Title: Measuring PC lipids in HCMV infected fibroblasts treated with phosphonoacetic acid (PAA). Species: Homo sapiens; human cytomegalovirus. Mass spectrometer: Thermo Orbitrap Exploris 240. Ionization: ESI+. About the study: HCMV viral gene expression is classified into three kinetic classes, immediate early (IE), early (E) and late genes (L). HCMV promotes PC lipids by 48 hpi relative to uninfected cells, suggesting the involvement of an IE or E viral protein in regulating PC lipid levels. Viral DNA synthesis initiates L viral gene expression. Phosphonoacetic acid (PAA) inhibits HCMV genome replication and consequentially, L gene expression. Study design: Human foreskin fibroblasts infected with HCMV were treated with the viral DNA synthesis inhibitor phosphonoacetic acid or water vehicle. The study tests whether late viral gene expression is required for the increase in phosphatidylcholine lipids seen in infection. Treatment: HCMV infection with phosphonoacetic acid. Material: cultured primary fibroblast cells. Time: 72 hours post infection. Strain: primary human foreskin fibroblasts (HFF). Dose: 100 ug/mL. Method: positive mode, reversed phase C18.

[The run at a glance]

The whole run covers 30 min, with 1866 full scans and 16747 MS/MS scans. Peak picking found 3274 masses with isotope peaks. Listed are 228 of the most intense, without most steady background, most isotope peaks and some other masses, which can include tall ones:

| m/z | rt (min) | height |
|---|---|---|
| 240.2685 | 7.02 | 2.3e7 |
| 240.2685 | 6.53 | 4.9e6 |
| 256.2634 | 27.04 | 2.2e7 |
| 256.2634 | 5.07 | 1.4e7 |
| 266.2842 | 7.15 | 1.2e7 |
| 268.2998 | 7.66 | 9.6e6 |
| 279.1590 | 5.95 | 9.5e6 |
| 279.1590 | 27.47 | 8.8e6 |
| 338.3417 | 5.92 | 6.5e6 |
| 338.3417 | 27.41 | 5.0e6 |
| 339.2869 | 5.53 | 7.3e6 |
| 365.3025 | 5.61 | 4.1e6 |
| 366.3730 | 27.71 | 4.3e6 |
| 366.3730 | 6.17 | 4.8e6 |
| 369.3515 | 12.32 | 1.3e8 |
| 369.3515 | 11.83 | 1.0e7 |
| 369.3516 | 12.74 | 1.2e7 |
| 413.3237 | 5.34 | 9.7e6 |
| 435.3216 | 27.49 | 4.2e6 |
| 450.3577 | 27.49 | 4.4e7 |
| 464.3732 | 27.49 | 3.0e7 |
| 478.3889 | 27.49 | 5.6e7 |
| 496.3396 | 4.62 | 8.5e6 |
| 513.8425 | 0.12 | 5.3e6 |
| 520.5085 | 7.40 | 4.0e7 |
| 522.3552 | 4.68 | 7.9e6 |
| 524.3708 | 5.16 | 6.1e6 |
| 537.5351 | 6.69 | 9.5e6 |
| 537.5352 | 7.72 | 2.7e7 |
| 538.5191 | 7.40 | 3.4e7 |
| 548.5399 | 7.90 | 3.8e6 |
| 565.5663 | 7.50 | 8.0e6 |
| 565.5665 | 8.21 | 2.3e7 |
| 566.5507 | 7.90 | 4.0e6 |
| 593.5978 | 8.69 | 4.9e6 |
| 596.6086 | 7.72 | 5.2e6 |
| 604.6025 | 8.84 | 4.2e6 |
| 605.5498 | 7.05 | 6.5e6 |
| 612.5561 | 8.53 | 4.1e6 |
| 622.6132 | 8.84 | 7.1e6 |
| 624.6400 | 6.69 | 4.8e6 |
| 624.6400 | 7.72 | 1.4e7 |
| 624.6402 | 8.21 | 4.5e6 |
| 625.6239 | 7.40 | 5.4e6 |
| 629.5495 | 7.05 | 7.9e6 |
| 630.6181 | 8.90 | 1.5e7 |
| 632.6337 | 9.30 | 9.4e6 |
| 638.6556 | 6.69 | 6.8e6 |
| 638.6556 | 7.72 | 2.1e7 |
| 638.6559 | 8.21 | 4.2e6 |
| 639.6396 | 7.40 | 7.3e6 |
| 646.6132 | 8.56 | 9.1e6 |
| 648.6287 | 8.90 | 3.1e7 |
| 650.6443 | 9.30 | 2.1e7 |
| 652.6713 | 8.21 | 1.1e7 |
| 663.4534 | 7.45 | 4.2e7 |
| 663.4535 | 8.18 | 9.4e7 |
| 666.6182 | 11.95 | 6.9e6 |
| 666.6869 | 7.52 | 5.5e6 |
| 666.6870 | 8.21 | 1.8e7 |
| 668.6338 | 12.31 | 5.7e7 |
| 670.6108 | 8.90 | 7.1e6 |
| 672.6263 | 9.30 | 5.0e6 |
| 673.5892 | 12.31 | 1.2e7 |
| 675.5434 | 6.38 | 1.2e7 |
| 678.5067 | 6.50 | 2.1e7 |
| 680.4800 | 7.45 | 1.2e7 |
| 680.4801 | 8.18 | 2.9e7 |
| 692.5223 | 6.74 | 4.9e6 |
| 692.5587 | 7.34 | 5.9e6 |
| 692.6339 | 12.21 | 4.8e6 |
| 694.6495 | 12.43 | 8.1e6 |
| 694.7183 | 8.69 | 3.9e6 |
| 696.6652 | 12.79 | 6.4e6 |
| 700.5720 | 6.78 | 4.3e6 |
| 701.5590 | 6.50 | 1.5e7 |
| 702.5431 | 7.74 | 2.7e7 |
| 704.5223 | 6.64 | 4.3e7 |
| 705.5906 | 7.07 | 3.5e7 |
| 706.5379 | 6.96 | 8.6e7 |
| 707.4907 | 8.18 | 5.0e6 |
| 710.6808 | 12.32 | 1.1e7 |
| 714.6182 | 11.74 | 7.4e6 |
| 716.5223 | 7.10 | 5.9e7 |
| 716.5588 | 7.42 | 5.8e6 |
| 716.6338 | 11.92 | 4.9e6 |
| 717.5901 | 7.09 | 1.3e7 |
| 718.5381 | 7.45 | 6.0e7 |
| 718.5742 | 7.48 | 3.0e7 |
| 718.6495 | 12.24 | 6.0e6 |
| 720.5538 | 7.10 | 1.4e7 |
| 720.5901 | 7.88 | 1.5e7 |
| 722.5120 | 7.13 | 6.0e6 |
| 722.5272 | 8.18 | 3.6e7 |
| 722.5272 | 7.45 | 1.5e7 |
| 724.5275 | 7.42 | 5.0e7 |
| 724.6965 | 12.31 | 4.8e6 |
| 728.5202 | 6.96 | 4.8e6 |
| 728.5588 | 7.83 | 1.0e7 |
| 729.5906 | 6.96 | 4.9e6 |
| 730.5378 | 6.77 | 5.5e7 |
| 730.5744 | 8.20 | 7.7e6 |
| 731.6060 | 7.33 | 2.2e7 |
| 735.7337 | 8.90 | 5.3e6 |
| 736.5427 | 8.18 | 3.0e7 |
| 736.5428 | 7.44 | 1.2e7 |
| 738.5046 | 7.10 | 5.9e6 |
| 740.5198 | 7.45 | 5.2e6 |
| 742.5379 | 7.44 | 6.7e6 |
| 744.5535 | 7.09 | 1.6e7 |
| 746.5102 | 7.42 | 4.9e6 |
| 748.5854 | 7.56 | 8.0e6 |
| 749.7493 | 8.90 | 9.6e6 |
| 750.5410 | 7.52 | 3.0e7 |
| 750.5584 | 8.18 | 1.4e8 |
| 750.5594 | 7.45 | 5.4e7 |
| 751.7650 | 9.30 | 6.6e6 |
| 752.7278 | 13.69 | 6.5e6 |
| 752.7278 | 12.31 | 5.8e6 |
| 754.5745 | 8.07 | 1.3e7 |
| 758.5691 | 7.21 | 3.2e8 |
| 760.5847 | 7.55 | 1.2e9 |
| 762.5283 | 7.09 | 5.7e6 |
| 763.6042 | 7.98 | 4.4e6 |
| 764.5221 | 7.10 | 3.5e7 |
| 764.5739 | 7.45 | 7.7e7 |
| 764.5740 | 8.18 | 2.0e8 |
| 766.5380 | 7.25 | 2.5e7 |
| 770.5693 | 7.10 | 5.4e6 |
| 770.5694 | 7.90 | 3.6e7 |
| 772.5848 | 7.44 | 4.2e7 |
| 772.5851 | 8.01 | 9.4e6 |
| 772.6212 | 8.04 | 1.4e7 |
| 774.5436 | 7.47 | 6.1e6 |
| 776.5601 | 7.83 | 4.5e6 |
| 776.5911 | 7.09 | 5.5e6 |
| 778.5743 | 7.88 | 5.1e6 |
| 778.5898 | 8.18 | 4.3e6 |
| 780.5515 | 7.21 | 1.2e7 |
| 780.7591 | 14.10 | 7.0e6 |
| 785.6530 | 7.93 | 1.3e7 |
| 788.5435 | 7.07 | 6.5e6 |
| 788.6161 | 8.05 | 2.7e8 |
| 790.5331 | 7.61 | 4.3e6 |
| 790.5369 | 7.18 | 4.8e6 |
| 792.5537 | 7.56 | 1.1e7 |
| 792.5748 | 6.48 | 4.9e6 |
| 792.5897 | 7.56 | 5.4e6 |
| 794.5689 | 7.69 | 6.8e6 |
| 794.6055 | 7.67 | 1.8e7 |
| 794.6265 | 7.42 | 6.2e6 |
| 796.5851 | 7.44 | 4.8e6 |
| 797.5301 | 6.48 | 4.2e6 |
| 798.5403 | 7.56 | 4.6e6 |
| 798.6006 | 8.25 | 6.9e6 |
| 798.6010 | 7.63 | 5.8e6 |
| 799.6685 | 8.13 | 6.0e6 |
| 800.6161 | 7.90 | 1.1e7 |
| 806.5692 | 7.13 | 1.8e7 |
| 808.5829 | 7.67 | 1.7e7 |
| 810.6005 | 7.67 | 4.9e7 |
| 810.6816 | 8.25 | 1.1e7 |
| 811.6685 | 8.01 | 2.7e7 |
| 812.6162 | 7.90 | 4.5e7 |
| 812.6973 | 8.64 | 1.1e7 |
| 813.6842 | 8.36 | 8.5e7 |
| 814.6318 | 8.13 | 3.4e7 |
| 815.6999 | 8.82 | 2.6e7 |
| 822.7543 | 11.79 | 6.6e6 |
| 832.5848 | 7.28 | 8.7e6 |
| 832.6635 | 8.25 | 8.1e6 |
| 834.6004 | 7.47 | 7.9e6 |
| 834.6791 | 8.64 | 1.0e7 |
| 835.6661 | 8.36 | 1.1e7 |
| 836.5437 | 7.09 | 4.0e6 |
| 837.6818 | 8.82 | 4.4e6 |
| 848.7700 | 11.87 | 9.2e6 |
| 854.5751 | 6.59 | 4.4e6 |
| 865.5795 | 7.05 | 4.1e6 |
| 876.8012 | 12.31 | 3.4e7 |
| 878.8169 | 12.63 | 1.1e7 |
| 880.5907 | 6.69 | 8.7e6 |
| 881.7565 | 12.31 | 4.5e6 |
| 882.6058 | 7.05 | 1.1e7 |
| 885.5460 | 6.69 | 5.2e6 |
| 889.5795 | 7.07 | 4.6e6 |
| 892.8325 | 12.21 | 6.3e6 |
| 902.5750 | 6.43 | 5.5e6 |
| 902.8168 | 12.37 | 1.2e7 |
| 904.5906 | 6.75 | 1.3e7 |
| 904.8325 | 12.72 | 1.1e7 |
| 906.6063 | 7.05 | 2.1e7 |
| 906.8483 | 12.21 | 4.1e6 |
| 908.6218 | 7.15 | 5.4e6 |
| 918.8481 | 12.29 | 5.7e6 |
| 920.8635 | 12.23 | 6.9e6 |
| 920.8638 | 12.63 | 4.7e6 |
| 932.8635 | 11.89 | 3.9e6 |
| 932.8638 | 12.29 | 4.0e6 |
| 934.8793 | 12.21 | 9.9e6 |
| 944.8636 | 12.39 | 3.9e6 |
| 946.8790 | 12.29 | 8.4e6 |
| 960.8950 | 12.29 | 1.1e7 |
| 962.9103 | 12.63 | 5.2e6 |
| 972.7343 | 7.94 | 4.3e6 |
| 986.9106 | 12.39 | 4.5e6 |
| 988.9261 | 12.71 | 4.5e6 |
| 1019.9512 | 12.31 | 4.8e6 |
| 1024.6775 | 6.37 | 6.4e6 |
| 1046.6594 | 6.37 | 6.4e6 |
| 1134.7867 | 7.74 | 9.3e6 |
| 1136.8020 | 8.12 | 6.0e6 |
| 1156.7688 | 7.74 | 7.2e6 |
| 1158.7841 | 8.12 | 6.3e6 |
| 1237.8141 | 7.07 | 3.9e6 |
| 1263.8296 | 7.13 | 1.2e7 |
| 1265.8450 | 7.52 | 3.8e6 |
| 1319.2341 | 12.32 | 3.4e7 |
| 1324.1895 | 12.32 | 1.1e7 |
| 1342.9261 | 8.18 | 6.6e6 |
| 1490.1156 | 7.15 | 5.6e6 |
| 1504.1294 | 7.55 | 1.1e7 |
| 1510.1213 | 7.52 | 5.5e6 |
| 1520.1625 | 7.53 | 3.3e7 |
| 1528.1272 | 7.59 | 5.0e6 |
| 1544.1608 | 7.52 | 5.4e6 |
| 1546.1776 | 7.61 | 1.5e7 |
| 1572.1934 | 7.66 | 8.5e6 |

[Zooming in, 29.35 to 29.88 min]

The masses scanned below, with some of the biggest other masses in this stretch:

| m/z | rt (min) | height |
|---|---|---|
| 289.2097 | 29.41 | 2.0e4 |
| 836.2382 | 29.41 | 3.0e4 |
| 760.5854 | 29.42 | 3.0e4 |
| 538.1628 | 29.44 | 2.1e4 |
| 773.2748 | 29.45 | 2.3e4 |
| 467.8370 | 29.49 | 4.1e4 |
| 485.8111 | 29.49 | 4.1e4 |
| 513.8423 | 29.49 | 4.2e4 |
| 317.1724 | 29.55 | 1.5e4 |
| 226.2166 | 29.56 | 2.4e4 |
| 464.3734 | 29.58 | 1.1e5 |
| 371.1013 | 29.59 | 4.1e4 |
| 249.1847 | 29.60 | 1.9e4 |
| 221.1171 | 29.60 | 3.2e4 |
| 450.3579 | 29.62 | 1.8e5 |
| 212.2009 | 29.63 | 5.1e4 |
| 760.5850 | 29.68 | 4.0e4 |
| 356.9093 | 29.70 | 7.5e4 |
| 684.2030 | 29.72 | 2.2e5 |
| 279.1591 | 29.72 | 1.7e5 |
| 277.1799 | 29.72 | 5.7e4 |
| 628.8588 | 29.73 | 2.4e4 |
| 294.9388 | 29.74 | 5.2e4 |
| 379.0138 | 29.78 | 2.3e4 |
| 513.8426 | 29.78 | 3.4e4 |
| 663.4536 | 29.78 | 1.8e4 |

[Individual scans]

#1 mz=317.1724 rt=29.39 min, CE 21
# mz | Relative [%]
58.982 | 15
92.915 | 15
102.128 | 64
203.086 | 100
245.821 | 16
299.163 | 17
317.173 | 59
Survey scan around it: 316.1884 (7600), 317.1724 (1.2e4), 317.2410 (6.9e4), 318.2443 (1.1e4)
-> Unassigned. The spectrum may be mixed.

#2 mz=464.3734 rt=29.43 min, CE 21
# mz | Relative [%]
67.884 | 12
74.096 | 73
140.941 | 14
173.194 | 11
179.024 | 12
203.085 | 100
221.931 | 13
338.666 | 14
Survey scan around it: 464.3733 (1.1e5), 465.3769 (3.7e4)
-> Best ion formula, uncertain: C28H50NO4+.

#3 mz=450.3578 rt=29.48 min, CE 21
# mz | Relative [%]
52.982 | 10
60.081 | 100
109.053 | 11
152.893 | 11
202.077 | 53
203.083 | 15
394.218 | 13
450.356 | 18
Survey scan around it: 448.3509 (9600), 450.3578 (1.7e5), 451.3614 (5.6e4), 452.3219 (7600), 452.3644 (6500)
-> Best ion formula, uncertain: C27H48NO4+. A better scan would help confirm this.

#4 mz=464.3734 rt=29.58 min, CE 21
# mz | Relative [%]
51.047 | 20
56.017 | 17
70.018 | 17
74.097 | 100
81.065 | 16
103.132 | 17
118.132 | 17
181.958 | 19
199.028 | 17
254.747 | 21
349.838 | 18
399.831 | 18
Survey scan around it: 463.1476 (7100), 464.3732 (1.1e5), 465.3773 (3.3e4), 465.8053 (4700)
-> Best ion formula, uncertain: C28H50NO4+. Much of the strong signal is not assigned to this ion.

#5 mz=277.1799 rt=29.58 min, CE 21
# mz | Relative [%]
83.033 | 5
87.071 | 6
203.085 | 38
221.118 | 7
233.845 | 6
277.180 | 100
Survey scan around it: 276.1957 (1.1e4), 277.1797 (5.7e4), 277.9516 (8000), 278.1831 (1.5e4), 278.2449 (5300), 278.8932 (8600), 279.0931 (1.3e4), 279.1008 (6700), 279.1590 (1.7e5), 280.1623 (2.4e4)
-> Best ion formula, uncertain: C17H25O3+. A better scan would help confirm this.

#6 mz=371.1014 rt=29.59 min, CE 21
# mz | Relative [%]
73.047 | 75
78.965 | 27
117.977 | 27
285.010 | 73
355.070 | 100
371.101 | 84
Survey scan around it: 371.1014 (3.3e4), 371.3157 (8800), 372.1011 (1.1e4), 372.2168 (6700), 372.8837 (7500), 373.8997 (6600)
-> Likely siloxane background ion. A better scan would help confirm this. Estimated probability 0.93.

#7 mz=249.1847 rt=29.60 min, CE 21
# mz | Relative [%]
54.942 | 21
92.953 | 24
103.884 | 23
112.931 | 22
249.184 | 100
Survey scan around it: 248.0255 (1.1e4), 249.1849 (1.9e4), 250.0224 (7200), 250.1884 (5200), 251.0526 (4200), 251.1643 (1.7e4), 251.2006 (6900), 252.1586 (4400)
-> Best ion formula, uncertain: C16H25O2+.

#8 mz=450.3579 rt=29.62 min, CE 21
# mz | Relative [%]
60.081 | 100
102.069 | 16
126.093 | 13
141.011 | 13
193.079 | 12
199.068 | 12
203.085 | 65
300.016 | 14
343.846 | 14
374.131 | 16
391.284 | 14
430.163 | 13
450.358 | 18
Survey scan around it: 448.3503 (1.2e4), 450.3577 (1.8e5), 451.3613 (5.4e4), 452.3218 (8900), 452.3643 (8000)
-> Best ion formula, uncertain: C27H48NO4+. A better scan would help confirm this.

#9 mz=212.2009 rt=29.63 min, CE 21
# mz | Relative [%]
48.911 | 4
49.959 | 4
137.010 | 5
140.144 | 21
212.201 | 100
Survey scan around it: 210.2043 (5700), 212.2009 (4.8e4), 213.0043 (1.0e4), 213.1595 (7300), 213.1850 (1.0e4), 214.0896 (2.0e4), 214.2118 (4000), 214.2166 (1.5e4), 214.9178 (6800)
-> Ion C13H26NO+, likely [M+H]+ of C13H25NO; structure open. Estimated probability 0.84.
Annotated peaks: m/z 140.144 C9H18N+ (C4H8O lost); m/z 212.201 C13H26NO+ precursor

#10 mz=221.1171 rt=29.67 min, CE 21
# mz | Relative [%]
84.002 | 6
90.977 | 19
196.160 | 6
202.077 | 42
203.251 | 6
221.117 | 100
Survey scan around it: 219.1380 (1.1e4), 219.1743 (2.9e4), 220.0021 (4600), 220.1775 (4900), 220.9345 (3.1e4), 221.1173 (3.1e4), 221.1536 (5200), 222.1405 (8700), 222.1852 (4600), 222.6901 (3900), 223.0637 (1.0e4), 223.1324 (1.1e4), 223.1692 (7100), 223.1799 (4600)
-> Best ion formula, uncertain: C13H17O3+. May be an in-source fragment. The spectrum may be mixed.

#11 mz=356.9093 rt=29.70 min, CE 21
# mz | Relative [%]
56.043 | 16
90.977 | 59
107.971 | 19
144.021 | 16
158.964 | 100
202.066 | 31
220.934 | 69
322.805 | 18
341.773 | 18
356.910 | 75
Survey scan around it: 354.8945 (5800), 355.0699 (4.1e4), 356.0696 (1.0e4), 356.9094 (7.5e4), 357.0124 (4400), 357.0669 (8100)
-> Likely inorganic or metal-containing ion. Estimated probability 0.80.

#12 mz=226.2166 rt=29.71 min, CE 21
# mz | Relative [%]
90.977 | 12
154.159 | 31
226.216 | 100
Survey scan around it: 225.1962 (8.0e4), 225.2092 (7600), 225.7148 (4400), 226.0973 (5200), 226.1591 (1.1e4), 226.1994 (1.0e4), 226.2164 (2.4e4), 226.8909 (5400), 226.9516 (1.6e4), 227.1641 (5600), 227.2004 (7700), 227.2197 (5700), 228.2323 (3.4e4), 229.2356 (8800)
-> Best ion formula, uncertain: C14H28NO+. Estimated probability 0.81. The spectrum may be mixed.
Annotated peaks: m/z 154.159 C10H20N+ (C4H8O lost); m/z 226.216 C14H28NO+ precursor

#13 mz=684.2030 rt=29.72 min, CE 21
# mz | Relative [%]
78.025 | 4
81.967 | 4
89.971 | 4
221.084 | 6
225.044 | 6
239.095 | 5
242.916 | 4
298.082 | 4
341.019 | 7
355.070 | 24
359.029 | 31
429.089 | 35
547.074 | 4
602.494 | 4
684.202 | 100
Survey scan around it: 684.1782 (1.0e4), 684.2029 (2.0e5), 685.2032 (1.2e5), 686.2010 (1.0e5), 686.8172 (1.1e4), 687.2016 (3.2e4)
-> Likely siloxane background ion. Estimated probability 0.95.

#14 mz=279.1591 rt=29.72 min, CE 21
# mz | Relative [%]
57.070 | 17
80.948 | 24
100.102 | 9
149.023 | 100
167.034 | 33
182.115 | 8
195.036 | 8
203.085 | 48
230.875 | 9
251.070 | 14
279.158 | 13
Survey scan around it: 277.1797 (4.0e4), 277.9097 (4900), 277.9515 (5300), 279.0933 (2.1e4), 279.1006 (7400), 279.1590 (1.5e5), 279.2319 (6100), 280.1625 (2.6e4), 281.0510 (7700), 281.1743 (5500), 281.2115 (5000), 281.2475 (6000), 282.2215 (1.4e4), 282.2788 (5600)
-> Ion C16H23O4+, likely [M+H]+ of C16H22O4; structure open. A better scan would help confirm this. Estimated probability 0.75.
Possible structures for C16H22O4 [M+H]+ (probability): Octyl hydrogen phthalate, CCCCCCCCOC(=O)c1ccccc1C(=O)O (0.15); Diisobutyl phthalate, CC(C)COC(=O)c1ccccc1C(=O)OCC(C)C (0.05); Dibutyl phthalate, CCCCOC(=O)c1ccccc1C(=O)OCCCC (0.04); none of these (0.76)
Annotated peaks: m/z 57.070 C4H9+; m/z 149.023 C8H5O3+; m/z 167.034 C8H7O4+; m/z 279.158 C16H23O4+ precursor

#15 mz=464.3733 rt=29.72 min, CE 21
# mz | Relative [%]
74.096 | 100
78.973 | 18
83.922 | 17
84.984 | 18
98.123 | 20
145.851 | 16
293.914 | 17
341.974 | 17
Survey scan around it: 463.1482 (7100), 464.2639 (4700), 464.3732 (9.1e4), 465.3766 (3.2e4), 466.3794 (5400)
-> Best ion formula, uncertain: C28H50NO4+. Much of the strong signal is not assigned to this ion.

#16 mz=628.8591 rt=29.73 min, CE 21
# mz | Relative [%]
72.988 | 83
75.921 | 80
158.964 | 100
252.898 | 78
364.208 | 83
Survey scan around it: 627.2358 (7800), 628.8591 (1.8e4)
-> Likely inorganic or metal-containing ion. Estimated probability 0.65.

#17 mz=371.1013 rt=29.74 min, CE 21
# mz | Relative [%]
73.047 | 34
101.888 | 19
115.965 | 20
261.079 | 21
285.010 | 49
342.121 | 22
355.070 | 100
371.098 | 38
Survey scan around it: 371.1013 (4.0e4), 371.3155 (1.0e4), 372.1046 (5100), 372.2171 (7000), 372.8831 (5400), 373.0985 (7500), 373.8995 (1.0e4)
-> Likely siloxane background ion. Estimated probability 0.95.

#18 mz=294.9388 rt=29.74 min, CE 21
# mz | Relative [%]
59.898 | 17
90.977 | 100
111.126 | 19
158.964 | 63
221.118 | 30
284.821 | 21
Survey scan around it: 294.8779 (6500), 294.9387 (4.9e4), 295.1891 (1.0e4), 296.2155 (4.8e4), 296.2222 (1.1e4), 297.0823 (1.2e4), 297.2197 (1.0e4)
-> Likely salt cluster ion. Estimated probability 0.96.

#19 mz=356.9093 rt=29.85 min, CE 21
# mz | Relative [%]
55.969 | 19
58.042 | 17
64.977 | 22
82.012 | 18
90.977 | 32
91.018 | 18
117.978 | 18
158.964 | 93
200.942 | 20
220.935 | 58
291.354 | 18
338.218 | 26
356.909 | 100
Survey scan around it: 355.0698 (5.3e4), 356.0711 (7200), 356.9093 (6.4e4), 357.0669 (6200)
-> Likely inorganic or metal-containing ion. Estimated probability 0.65.

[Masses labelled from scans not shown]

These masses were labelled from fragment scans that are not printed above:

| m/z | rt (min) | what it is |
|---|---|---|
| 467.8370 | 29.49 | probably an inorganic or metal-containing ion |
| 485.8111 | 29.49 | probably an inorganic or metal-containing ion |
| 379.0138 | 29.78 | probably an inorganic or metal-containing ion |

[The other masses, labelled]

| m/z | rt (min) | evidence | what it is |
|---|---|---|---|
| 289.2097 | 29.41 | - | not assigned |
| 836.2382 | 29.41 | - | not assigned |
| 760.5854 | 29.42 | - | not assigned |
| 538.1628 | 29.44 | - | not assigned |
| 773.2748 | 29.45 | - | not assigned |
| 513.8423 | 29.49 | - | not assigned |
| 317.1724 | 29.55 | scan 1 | not assigned |
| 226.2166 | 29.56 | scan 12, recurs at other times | tentatively C14H28NO+ (the spectrum may be mixed) (perhaps background, or a peak's tail) |
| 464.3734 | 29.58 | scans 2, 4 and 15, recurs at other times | tentatively C28H50NO4+ (perhaps background, or a peak's tail) |
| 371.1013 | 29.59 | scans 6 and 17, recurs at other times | probably a siloxane background ion (perhaps background, or a peak's tail) |
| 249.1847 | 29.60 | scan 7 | tentatively C16H25O2+ |
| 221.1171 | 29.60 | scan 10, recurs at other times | tentatively C13H17O3+ (the spectrum may be mixed) (perhaps background, or a peak's tail) |
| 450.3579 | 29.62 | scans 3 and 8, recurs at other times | tentatively C27H48NO4+ (perhaps background, or a peak's tail) |
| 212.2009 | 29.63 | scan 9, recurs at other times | probably C13H25NO [M+H]+ (perhaps background, or a peak's tail) |
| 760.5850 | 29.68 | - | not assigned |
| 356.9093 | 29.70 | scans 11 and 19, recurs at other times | probably an inorganic or metal-containing ion (perhaps background, or a peak's tail) |
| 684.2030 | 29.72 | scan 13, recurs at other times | probably a siloxane background ion (perhaps background, or a peak's tail) |
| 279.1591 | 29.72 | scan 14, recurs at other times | probably C16H22O4 [M+H]+ (perhaps background, or a peak's tail) |
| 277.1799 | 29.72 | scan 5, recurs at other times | tentatively C17H25O3+ (perhaps background, or a peak's tail) |
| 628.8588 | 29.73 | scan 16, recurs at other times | probably an inorganic or metal-containing ion (perhaps background, or a peak's tail) |
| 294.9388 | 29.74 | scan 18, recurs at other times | probably a salt cluster ion (perhaps background, or a peak's tail) |
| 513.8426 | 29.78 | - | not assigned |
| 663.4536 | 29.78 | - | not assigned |